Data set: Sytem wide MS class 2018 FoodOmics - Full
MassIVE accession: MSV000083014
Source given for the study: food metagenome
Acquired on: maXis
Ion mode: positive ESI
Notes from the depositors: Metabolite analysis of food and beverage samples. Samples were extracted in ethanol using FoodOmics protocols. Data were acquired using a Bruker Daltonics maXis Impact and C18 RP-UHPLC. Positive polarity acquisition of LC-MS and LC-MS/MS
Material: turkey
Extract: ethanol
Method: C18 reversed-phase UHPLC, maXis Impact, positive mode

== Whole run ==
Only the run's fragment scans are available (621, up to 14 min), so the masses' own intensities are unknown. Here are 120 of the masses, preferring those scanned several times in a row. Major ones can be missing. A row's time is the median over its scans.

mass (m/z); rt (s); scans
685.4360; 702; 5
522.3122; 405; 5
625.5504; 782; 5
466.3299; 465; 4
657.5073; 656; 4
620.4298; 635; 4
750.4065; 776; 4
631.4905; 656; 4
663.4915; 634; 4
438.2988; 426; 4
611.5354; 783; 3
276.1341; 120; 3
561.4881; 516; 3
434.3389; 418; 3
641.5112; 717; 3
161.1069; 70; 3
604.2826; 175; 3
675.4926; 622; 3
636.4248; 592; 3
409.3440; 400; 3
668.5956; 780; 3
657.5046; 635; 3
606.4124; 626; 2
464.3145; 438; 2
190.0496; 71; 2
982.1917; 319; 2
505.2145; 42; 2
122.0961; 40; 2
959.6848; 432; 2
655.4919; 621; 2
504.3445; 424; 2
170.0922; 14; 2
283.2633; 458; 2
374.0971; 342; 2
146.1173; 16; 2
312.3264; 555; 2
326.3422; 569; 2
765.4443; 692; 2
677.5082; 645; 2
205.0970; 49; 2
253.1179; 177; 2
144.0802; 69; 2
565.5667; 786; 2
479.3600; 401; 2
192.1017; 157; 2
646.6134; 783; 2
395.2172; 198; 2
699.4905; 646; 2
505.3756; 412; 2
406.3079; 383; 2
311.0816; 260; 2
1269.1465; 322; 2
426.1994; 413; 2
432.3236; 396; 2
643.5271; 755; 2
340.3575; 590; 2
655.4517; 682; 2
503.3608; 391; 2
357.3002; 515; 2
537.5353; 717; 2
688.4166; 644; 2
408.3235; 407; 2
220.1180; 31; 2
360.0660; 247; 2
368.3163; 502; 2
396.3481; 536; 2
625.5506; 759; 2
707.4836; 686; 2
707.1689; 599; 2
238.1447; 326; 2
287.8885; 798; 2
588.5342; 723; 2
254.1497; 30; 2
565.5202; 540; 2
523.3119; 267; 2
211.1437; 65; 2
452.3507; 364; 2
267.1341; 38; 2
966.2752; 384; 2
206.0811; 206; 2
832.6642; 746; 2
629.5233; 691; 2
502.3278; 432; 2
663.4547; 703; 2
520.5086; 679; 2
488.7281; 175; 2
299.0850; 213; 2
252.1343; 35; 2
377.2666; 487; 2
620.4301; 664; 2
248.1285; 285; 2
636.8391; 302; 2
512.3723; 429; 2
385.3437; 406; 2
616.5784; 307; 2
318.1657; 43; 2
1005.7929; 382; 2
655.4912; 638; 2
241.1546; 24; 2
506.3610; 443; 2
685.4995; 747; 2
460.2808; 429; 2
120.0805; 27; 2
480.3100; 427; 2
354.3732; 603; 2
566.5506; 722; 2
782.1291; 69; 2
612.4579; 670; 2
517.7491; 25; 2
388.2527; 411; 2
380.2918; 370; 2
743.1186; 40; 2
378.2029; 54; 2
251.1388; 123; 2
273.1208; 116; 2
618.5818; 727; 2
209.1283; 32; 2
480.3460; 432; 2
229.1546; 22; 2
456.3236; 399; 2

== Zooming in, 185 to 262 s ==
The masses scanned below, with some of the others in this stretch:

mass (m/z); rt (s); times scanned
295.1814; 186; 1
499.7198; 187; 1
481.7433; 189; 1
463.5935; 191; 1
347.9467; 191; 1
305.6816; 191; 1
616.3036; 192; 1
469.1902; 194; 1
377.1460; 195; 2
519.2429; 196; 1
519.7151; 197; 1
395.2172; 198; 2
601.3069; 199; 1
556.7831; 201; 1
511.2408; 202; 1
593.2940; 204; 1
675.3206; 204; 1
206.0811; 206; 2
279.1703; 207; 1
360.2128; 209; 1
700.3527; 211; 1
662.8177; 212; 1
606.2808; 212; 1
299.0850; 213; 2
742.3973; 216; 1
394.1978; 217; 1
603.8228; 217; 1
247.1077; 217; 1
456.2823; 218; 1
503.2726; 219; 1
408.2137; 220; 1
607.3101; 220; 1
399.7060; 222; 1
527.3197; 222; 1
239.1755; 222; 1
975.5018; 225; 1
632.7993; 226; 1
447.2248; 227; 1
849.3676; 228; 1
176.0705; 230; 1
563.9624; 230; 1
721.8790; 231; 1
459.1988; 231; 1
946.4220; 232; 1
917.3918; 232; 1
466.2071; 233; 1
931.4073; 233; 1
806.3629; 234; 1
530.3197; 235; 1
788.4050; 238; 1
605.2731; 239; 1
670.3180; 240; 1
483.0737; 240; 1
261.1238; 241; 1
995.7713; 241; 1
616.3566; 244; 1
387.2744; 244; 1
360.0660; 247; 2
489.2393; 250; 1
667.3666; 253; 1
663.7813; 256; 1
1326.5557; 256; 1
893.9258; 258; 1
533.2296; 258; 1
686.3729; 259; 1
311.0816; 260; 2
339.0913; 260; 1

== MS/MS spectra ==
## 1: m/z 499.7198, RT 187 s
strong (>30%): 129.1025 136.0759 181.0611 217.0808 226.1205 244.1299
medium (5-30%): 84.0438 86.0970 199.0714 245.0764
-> Fragments with one fitting formula: 136.0759 C8H10NO+, 129.1025 C6H13N2O+, 86.0970 C5H12N+, 84.0438 C4H6NO+. No confident formula. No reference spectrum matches.

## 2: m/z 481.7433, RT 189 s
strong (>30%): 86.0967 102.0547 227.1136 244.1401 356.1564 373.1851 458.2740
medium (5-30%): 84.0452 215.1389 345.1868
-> Fragments with one fitting formula: 102.0547 C4H8NO2+, 86.0967 C5H12N+, 84.0452 C4H6NO+. No confident formula. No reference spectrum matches.

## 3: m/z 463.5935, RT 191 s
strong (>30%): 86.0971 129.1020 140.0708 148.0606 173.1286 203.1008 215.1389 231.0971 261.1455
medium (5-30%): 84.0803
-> Fragments with one fitting formula: 140.0708 C7H10NO2+, 86.0971 C5H12N+, 84.0803 C5H10N+. No confident formula. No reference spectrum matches.

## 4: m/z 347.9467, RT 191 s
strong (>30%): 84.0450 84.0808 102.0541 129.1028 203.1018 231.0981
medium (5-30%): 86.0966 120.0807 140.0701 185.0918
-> Fragments with one fitting formula: 129.1028 C6H13N2O+, 120.0807 C8H10N+, 102.0541 C4H8NO2+, 86.0966 C5H12N+, 84.0808 C5H10N+, 84.0450 C4H6NO+. No confident formula. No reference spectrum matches.

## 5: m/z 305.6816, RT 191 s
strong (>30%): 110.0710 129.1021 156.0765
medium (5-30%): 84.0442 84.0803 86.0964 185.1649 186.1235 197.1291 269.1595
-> Fragments with one fitting formula: 86.0964 C5H12N+, 84.0803 C5H10N+, 84.0442 C4H6NO+. No confident formula. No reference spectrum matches.

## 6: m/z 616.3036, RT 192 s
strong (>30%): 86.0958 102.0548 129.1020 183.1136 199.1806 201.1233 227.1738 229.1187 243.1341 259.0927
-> Fragments with one fitting formula: 102.0548 C4H8NO2+, 86.0958 C5H12N+. No confident formula. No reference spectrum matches.

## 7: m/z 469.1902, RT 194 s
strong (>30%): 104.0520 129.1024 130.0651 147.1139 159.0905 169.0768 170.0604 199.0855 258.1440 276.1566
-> Fragments with one fitting formula: 130.0651 C9H8N+, 129.1024 C6H13N2O+. No confident formula. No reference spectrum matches.

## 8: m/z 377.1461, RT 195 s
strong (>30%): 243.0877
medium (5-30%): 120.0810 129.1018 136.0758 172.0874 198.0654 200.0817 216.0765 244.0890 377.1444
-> [M+H]+ of C17H20N4O6: Riboflavin, Cc1cc2nc3c(=O)[nH]c(=O)nc-3n(CC(O)C(O)C(O)CO)c2cc1C. Likely class: Pteridines and derivatives.
Structure candidates for C17H20N4O6 [M+H]+, most likely first: 0.92 Riboflavin, Cc1cc2nc3c(=O)[nH]c(=O)nc-3n(CC(O)C(O)C(O)CO)c2cc1C | 0.08 none of these
Annotated peaks: m/z 377.1444 C17H21N4O6+ (precursor) | m/z 243.0877 C12H11N4O2+ from *n1c2nc(=O)[nH]c(=O)c-2nc2cc(C)c(C)cc21 | m/z 216.0765 C11H10N3O2+ | m/z 200.0817 C11H10N3O+ | m/z 198.0654 C11H8N3O+ | m/z 172.0874 C10H10N3+ | m/z 136.0758 C8H10NO+ | m/z 129.1018 C6H13N2O+ | m/z 120.0810 C8H10N+

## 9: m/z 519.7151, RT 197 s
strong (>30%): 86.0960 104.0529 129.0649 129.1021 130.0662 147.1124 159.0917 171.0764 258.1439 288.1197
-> Fragments with one fitting formula: 159.0917 C10H11N2+, 147.1124 C6H15N2O2+, 129.0649 C5H9N2O2+, 86.0960 C5H12N+. No confident formula. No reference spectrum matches.

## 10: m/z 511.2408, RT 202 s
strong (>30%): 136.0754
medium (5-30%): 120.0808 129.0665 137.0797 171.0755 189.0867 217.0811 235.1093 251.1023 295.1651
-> C23H35N4O9+; most likely C23H34N4O9 as [M+H]+. No structure assigned. Likely class: Polypeptides.
Structure candidates for C23H34N4O9 [M+H]+, most likely first: 0.06 CC(C)CC(NC(=O)C(Cc1ccc(O)cc1)NC(=O)C(CC(=O)O)NC(=O)C(N)C(C)O)C(=O)O (in silico) | 0.06 CCC(C)C(NC(=O)C(Cc1ccc(O)cc1)NC(=O)C(CC(=O)O)NC(=O)C(N)C(C)O)C(=O)O (in silico) | 0.88 none of these
Annotated peaks: m/z 295.1651 C15H23N2O4+ | m/z 251.1023 C12H15N2O4+ | m/z 217.0811 C8H13N2O5+ | m/z 189.0867 C7H13N2O4+ | m/z 171.0755 C7H11N2O3+ | m/z 136.0754 C8H10NO+ | m/z 129.0665 C5H9N2O2+ | m/z 120.0808 C8H10N+

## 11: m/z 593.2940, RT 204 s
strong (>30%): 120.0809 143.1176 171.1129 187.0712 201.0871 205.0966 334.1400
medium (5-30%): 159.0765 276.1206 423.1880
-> C27H41N6O9+; most likely C27H40N6O9 as [M+H]+. No structure assigned. Likely class: Polypeptides.
Annotated peaks: m/z 423.1880 C19H27N4O7+ | m/z 334.1400 C16H20N3O5+ | m/z 205.0966 C11H13N2O2+ | m/z 187.0712 C7H11N2O4+ | m/z 171.1129 C8H15N2O2+ | m/z 159.0765 C6H11N2O3+ | m/z 143.1176 C7H15N2O+ | m/z 120.0809 C8H10N+

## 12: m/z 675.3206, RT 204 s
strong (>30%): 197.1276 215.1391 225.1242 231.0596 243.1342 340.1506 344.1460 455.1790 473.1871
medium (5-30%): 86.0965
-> C28H47N6O13+; most likely C28H46N6O13 as [M+H]+. No structure assigned.
Annotated peaks: m/z 473.1871 C19H29N4O10+ | m/z 455.1790 C19H27N4O9+ | m/z 344.1460 C14H22N3O7+ | m/z 340.1506 C15H22N3O6+ | m/z 225.1242 C11H17N2O3+ | m/z 215.1391 C10H19N2O3+ | m/z 197.1276 C10H17N2O2+ | m/z 86.0965 C5H12N+

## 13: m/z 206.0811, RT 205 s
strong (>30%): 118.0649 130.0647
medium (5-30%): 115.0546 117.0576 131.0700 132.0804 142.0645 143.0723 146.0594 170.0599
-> Indolelactic acid, C11H11NO3, [M+H]+, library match (level 2). SMILES O=C(O)C(O)Cc1c[nH]c2ccccc12. Belongs to Indoles and derivatives.
Annotated peaks: m/z 170.0599 C11H8NO+ loss of 2 H2O | m/z 146.0594 C9H8NO+ loss of C2H4O2 | m/z 143.0723 C10H9N+• | m/z 142.0645 C10H8N+ loss of CH2O2 + H2O | m/z 132.0804 C9H10N+ from *Cc1c[nH]c2ccccc12 | m/z 130.0647 C9H8N+ indolylmethyl (quinolinium) | m/z 118.0649 C8H8N+ from *c1c[nH]c2ccccc12 | m/z 117.0576 C8H7N+• | m/z 115.0546 C9H7+ loss of C2H5NO3

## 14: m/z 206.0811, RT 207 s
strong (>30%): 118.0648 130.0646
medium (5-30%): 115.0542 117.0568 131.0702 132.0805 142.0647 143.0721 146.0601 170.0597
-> Level 2: Indolelactic acid | C11H11NO3 | [M+H]+ | O=C(O)C(O)Cc1c[nH]c2ccccc12. Class: Organoheterocyclic compounds > Indoles and derivatives.
Annotated peaks: m/z 170.0597 C11H8NO+ loss of 2 H2O | m/z 146.0601 C9H8NO+ loss of C2H4O2 | m/z 143.0721 C10H9N+• | m/z 142.0647 C10H8N+ loss of CH2O2 + H2O | m/z 132.0805 C9H10N+ from *Cc1c[nH]c2ccccc12 | m/z 130.0646 C9H8N+ indolylmethyl (quinolinium) | m/z 118.0648 C8H8N+ from *c1c[nH]c2ccccc12 | m/z 117.0568 C8H7N+• | m/z 115.0542 C9H7+ loss of C2H5NO3

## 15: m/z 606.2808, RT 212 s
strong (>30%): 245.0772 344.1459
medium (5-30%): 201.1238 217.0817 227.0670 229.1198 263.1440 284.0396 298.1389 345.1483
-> No confident formula. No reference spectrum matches.

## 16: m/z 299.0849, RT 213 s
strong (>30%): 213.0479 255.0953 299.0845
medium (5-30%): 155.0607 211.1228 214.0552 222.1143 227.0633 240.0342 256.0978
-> Ion formula probably C16H15N2O2S+.
Annotated peaks: m/z 299.0845 C16H15N2O2S+ (precursor) | m/z 255.0953 C15H15N2S+ loss of CO2 | m/z 227.0633 C13H11N2S+ loss of C3H4O2 | m/z 222.1143 C15H14N2+• | m/z 214.0552 C12H10N2S+• | m/z 213.0479 C12H9N2S+ loss of C4H6O2 | m/z 211.1228 C14H15N2+ loss of C2O2S | m/z 155.0607 C10H7N2+

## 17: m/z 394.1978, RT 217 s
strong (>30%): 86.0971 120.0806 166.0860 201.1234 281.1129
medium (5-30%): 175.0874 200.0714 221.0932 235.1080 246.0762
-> Ion formula C19H28N3O6+; adduct and structure open.
Annotated peaks: m/z 281.1129 C13H17N2O5+ | m/z 246.0762 C13H12NO4+ | m/z 235.1080 C12H15N2O3+ | m/z 201.1234 C9H17N2O3+ | m/z 200.0714 C12H10NO2+ | m/z 175.0874 C10H11N2O+ | m/z 166.0860 C9H12NO2+ | m/z 120.0806 C8H10N+ | m/z 86.0971 C5H12N+

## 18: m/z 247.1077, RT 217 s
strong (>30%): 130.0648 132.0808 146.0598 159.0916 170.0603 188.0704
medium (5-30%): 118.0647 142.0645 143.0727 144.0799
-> Level 2: N-Acetyltryptophan | C13H14N2O3 | [M+H]+ | CC(O)=NC(Cc1c[nH]c2ccccc12)C(=O)O. Belongs to Carboxylic acids and derivatives.
Annotated peaks: m/z 188.0704 C11H10NO2+ from *C(Cc1c[nH]c2ccccc12)C(=O)O | m/z 170.0603 C11H8NO+ loss of C2H7NO2 | m/z 159.0916 C10H11N2+ tryptophan immonium | m/z 146.0598 C9H8NO+ | m/z 144.0799 C10H10N+ | m/z 143.0727 C10H9N+• | m/z 142.0645 C10H8N+ | m/z 132.0808 C9H10N+ from *Cc1c[nH]c2ccccc12 | m/z 130.0648 C9H8N+ indolylmethyl (quinolinium) | m/z 118.0647 C8H8N+ from *c1c[nH]c2ccccc12

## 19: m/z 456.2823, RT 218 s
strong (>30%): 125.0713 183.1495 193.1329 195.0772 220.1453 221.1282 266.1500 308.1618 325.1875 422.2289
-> C21H38N5O6+; most likely C21H37N5O6 as [M+H]+. No structure assigned.
Structure candidates for C21H37N5O6 [M+H]+, most likely first: 0.06 CC(C)CC(NC(=O)C(CC(C)C)NC(=O)C1CCCN1C(=O)C(N)CC(N)=O)C(=O)O (in silico) | 0.04 CCC(C)C(NC(=O)C(CC(C)C)NC(=O)C1CCCN1C(=O)C(N)CC(N)=O)C(=O)O (in silico) | 0.03 CCC(C)C(NC(=O)C1CCCN1C(=O)C(N)CC(N)=O)C(=O)NC(CC(C)C)C(=O)O (in silico) | 0.87 none of these
Annotated peaks: m/z 325.1875 C15H25N4O4+ | m/z 266.1500 C13H20N3O3+ | m/z 221.1282 C12H17N2O2+ | m/z 195.0772 C9H11N2O3+ | m/z 193.1329 C11H17N2O+ | m/z 183.1495 C10H19N2O+ | m/z 125.0713 C6H9N2O+

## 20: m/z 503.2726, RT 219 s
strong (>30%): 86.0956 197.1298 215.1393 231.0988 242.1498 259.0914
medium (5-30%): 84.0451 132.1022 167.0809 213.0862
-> C22H39N4O9+; most likely C22H38N4O9 as [M+H]+. No structure assigned.
Annotated peaks: m/z 259.0914 C10H15N2O6+ | m/z 242.1498 C11H20N3O3+ | m/z 231.0988 C12H13N3O2+• | m/z 215.1393 C10H19N2O3+ | m/z 213.0862 C9H13N2O4+ | m/z 167.0809 C8H11N2O2+ | m/z 132.1022 C6H14NO2+ | m/z 86.0956 C5H12N+ | m/z 84.0451 C4H6NO+

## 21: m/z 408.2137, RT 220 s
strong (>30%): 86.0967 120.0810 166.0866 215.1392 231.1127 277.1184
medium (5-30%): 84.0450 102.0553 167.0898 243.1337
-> C20H30N3O6+; most likely C20H29N3O6 as [M+H]+. No structure assigned.
Structure candidates for C20H29N3O6 [M+H]+, most likely first: 0.17 Ile-Glu-Phe, CCC(C)C(N)C(=O)NC(CCC(=O)O)C(=O)NC(Cc1ccccc1)C(=O)O | 0.13 Leu-Glu-Phe, CC(C)CC(N)C(=O)NC(CCC(=O)O)C(=O)NC(Cc1ccccc1)C(=O)O | 0.70 none of these
Annotated peaks: m/z 277.1184 C14H17N2O4+ | m/z 243.1337 C11H19N2O4+ | m/z 231.1127 C13H15N2O2+ | m/z 215.1392 C10H19N2O3+ | m/z 166.0866 C9H12NO2+ | m/z 120.0810 C8H10N+ | m/z 102.0553 C4H8NO2+ | m/z 86.0967 C5H12N+ | m/z 84.0450 C4H6NO+

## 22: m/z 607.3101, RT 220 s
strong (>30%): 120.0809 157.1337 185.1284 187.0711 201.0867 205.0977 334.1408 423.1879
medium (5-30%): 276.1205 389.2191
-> C28H43N6O9+; most likely C28H42N6O9 as [M+H]+. No structure assigned. Likely class: Polypeptides.
Structure candidates for C28H42N6O9 [M+H]+, most likely first: 0.11 CC(C)CC(NC(=O)C(C)N)C(=O)NC(Cc1ccccc1)C(=O)NCC(=O)NC(CCC(=O)O)C(=O)NC(C)C(=O)O (in silico) | 0.05 CCC(C)C(NC(=O)C(C)N)C(=O)NC(Cc1ccccc1)C(=O)NCC(=O)NC(CCC(=O)O)C(=O)NC(C)C(=O)O (in silico) | 0.84 none of these
Annotated peaks: m/z 423.1879 C19H27N4O7+ | m/z 389.2191 C20H29N4O4+ | m/z 205.0977 C11H13N2O2+ | m/z 201.0867 C8H13N2O4+ | m/z 187.0711 C7H11N2O4+ | m/z 185.1284 C9H17N2O2+ | m/z 157.1337 C8H17N2O+ | m/z 120.0809 C8H10N+

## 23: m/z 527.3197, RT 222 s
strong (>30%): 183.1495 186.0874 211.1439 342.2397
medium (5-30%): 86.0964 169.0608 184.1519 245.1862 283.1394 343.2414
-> Fragments with one fitting formula: 86.0964 C5H12N+. No confident formula. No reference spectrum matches.

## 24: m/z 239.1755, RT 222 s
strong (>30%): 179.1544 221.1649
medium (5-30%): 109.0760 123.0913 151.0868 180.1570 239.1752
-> C13H23N2O2+; most likely C13H22N2O2 as [M+H]+. No structure assigned.
Annotated peaks: m/z 239.1752 C13H23N2O2+ (precursor) | m/z 221.1649 C13H21N2O+ loss of H2O | m/z 179.1544 C11H19N2+ loss of C2H4O2 | m/z 151.0868 C8H11N2O+ loss of C5H12O | m/z 123.0913 C7H11N2+ | m/z 109.0760 C6H9N2+

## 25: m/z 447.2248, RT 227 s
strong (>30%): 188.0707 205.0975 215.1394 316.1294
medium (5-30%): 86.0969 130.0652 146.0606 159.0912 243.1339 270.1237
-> C22H31N4O6+; most likely C22H30N4O6 as [M+H]+. No structure assigned. Likely class: Polypeptides.
Structure candidates for C22H30N4O6 [M+H]+, most likely first: 0.46 CC(C)CC(N)C(=O)NC(CCC(=O)O)C(=O)NC(Cc1c[nH]c2ccccc12)C(=O)O | 0.15 Neogen, CCC(C)C(N)C(=O)NC(CCC(=O)O)C(=O)NC(Cc1c[nH]c2ccccc12)C(=O)O | 0.39 none of these
Annotated peaks: m/z 316.1294 C16H18N3O4+ | m/z 270.1237 C15H16N3O2+ | m/z 243.1339 C11H19N2O4+ | m/z 215.1394 C10H19N2O3+ | m/z 205.0975 C11H13N2O2+ | m/z 188.0707 C11H10NO2+ | m/z 159.0912 C10H11N2+ | m/z 146.0606 C9H8NO+ | m/z 130.0652 C9H8N+ | m/z 86.0969 C5H12N+

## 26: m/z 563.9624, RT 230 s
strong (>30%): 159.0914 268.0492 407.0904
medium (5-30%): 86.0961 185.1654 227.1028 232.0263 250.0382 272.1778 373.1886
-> Fragments with one fitting formula: 159.0914 C10H11N2+, 86.0961 C5H12N+. No confident formula. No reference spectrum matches.

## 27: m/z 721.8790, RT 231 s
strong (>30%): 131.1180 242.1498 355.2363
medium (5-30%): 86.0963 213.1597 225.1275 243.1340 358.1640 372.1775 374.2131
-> Fragments with one fitting formula: 131.1180 C6H15N2O+, 86.0963 C5H12N+. No confident formula. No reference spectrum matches.

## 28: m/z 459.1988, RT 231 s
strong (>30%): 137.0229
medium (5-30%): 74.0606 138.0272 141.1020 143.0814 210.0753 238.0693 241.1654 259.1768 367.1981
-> Ranked ion formulas (unconfirmed): C21H27N6O6+ 0.86. Top candidate: [M+H]+ of C21H26N6O6. If C21H27N6O6+: fragments: 241.1654 C11H21N4O2+, 210.0753 C10H12NO4+, 143.0814 C6H11N2O2+, 141.1020 C7H13N2O+, 137.0229 C7H5O3+, 74.0606 C3H8NO+. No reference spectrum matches.

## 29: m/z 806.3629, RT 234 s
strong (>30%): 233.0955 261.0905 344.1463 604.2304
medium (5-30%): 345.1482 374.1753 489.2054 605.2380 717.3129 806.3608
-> Ion formula probably C33H56N7O14S+.
Annotated peaks: m/z 806.3608 C33H56N7O14S+ (precursor) | m/z 717.3129 C30H49N6O12S+ loss of C3H7NO2 | m/z 604.2304 C24H38N5O11S+

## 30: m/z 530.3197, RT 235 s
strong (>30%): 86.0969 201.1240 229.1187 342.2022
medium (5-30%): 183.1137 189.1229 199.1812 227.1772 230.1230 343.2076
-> C24H44N5O8+; most likely C24H43N5O8 as [M+H]+. No structure assigned. Likely class: Polypeptides.
Annotated peaks: m/z 342.2022 C16H28N3O5+ | m/z 229.1187 C10H17N2O4+ | m/z 201.1240 C9H17N2O3+ | m/z 199.1812 C11H23N2O+ | m/z 189.1229 C8H17N2O3+ | m/z 183.1137 C9H15N2O2+ | m/z 86.0969 C5H12N+

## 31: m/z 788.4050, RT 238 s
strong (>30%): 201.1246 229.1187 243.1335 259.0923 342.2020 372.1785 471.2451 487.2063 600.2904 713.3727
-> C34H58N7O14+; most likely C34H57N7O14 as [M+H]+. No structure assigned.
Annotated peaks: m/z 713.3727 C32H53N6O12+ loss of C2H5NO2 | m/z 487.2063 C22H33NO11+• | m/z 243.1335 C11H19N2O4+

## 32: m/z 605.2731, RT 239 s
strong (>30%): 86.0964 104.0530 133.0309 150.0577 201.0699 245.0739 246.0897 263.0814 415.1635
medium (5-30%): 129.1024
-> Fragments with one fitting formula: 129.1024 C6H13N2O+, 86.0964 C5H12N+. No confident formula. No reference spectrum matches.

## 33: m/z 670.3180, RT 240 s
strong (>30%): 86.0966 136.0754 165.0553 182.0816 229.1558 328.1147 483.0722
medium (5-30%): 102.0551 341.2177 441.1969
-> Fragments with one fitting formula: 102.0551 C4H8NO2+, 86.0966 C5H12N+. No confident formula. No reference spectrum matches.

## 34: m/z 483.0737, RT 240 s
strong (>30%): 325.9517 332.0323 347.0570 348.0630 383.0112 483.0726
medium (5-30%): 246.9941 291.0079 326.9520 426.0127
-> No confident formula. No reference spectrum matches.

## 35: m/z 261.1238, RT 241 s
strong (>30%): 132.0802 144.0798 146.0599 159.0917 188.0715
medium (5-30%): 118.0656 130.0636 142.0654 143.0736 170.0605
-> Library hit: CCC(=O)NC(Cc1c[nH]c2ccccc12)C(=O)O; C14H16N2O3; [M+H]+.
Annotated peaks: m/z 188.0715 C11H10NO2+ from *C(Cc1c[nH]c2ccccc12)C(=O)O | m/z 170.0605 C11H8NO+ loss of C3H9NO2 | m/z 159.0917 C10H11N2+ tryptophan immonium | m/z 146.0599 C9H8NO+ | m/z 144.0798 C10H10N+ | m/z 143.0736 C10H9N+• | m/z 142.0654 C10H8N+ | m/z 132.0802 C9H10N+ from *Cc1c[nH]c2ccccc12 | m/z 118.0656 C8H8N+ from *c1c[nH]c2ccccc12

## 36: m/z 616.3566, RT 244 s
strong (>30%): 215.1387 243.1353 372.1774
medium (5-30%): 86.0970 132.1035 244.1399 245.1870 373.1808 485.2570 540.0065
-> C28H50N5O10+; most likely C28H49N5O10 as [M+H]+. No structure assigned.
Annotated peaks: m/z 372.1774 C16H26N3O7+ | m/z 245.1870 C12H25N2O3+ | m/z 243.1353 C14H17N3O+• | m/z 215.1387 C10H19N2O3+ | m/z 86.0970 C5H12N+

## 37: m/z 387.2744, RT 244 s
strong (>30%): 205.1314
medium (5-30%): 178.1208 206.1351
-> Ion formula C20H36N4NaO2+; adduct and structure open.
Annotated peaks: m/z 205.1314 C10H18N2NaO+ | m/z 178.1208 C9H17NNaO+

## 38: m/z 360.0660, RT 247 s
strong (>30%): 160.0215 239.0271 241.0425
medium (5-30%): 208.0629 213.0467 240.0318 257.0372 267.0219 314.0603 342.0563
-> C16H14N3O5S+; most likely C16H13N3O5S as [M+H]+. No structure assigned. Likely class: Carboxylic acids and derivatives.
Structure candidates for C16H13N3O5S [M+H]+, most likely first: 0.49 Indolokine A8, O=C(O)CNC(=O)C1=NC(C(=O)O)=C(c2c[nH]c3ccccc23)SC1 | 0.51 none of these
Annotated peaks: m/z 314.0603 C15H12N3O3S+ loss of CH2O2 | m/z 257.0372 C13H9N2O2S+ | m/z 241.0425 C13H9N2OS+ | m/z 239.0271 C13H7N2OS+ | m/z 213.0467 C12H9N2S+ | m/z 208.0629 C13H8N2O+• | m/z 160.0215 C9H6NS+

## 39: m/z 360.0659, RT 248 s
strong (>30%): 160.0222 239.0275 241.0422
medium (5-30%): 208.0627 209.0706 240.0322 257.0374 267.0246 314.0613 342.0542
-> C16H14N3O5S+; most likely C16H13N3O5S as [M+H]+. No structure assigned. Likely class: Carboxylic acids and derivatives.
Structure candidates for C16H13N3O5S [M+H]+, most likely first: 0.49 Indolokine A8, O=C(O)CNC(=O)C1=NC(C(=O)O)=C(c2c[nH]c3ccccc23)SC1 | 0.51 none of these
Annotated peaks: m/z 342.0542 C16H12N3O4S+ loss of H2O | m/z 257.0374 C13H9N2O2S+ | m/z 241.0422 C13H9N2OS+ | m/z 239.0275 C13H7N2OS+ | m/z 209.0706 C13H9N2O+ | m/z 208.0627 C13H8N2O+• | m/z 160.0222 C9H6NS+

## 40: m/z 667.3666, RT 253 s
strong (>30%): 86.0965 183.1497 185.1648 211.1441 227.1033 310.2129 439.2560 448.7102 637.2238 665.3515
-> Fragments with one fitting formula: 86.0965 C5H12N+. No confident formula. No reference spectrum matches.

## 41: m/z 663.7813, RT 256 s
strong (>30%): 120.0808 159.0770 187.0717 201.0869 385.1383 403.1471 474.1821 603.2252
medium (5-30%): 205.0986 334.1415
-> Fragments with one fitting formula: 120.0808 C8H10N+. No confident formula. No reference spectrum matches.

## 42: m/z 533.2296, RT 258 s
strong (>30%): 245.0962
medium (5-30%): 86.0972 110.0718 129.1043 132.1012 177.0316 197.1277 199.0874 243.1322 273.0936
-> Fragments with one fitting formula: 86.0972 C5H12N+. No confident formula. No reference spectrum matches.

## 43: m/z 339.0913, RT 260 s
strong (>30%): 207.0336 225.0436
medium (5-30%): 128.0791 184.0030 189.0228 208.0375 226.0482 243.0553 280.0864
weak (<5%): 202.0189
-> Likely siloxane background ion.

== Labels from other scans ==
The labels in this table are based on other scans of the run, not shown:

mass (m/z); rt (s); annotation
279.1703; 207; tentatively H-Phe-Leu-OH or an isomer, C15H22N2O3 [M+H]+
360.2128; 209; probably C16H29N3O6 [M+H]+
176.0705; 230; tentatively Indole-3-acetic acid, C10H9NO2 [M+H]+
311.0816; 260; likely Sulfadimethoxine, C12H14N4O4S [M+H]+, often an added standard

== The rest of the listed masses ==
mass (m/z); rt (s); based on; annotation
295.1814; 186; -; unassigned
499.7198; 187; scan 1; unassigned
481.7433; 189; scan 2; unassigned
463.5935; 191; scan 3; unassigned
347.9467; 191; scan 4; unassigned
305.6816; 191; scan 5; unassigned
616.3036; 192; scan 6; unassigned
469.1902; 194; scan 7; unassigned
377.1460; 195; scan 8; Riboflavin, C17H20N4O6 [M+H]+
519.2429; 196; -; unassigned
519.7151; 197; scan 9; unassigned
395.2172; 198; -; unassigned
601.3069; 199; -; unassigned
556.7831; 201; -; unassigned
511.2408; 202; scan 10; probably C23H34N4O9 [M+H]+
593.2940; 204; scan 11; probably C27H40N6O9 [M+H]+
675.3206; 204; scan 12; probably C28H46N6O13 [M+H]+
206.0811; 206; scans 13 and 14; putatively Indolelactic acid, C11H11NO3 [M+H]+
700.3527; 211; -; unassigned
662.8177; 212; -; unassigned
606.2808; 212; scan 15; unassigned
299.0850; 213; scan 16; tentatively C16H15N2O2S+
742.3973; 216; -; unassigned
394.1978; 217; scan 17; C19H28N3O6+
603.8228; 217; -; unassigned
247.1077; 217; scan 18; putatively N-Acetyltryptophan, C13H14N2O3 [M+H]+
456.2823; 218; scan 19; probably C21H37N5O6 [M+H]+
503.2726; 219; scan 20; probably C22H38N4O9 [M+H]+
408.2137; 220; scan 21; probably C20H29N3O6 [M+H]+
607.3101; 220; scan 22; probably C28H42N6O9 [M+H]+
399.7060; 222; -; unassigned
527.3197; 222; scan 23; unassigned
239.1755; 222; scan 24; probably C13H22N2O2 [M+H]+
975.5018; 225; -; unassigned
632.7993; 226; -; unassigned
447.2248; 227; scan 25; probably C22H30N4O6 [M+H]+
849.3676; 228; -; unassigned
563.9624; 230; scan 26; unassigned
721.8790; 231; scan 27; unassigned
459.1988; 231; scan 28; unassigned
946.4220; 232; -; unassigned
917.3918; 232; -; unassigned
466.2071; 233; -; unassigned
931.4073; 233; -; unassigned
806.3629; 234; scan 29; tentatively C33H56N7O14S+
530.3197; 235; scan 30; probably C24H43N5O8 [M+H]+
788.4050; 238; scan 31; probably C34H57N7O14 [M+H]+
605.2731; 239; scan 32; unassigned
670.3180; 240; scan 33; unassigned
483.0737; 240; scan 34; unassigned
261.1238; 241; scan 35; putatively CCC(=O)NC(Cc1c[nH]c2ccccc12)C(=O)O, C14H16N2O3 [M+H]+
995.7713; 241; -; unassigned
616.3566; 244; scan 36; probably C28H49N5O10 [M+H]+
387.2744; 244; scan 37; C20H36N4NaO2+
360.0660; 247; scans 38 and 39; probably C16H13N3O5S [M+H]+
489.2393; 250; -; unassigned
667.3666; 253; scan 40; unassigned
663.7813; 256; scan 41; unassigned
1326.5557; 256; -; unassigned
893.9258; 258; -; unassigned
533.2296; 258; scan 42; unassigned
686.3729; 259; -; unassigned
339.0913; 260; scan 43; probably a siloxane background ion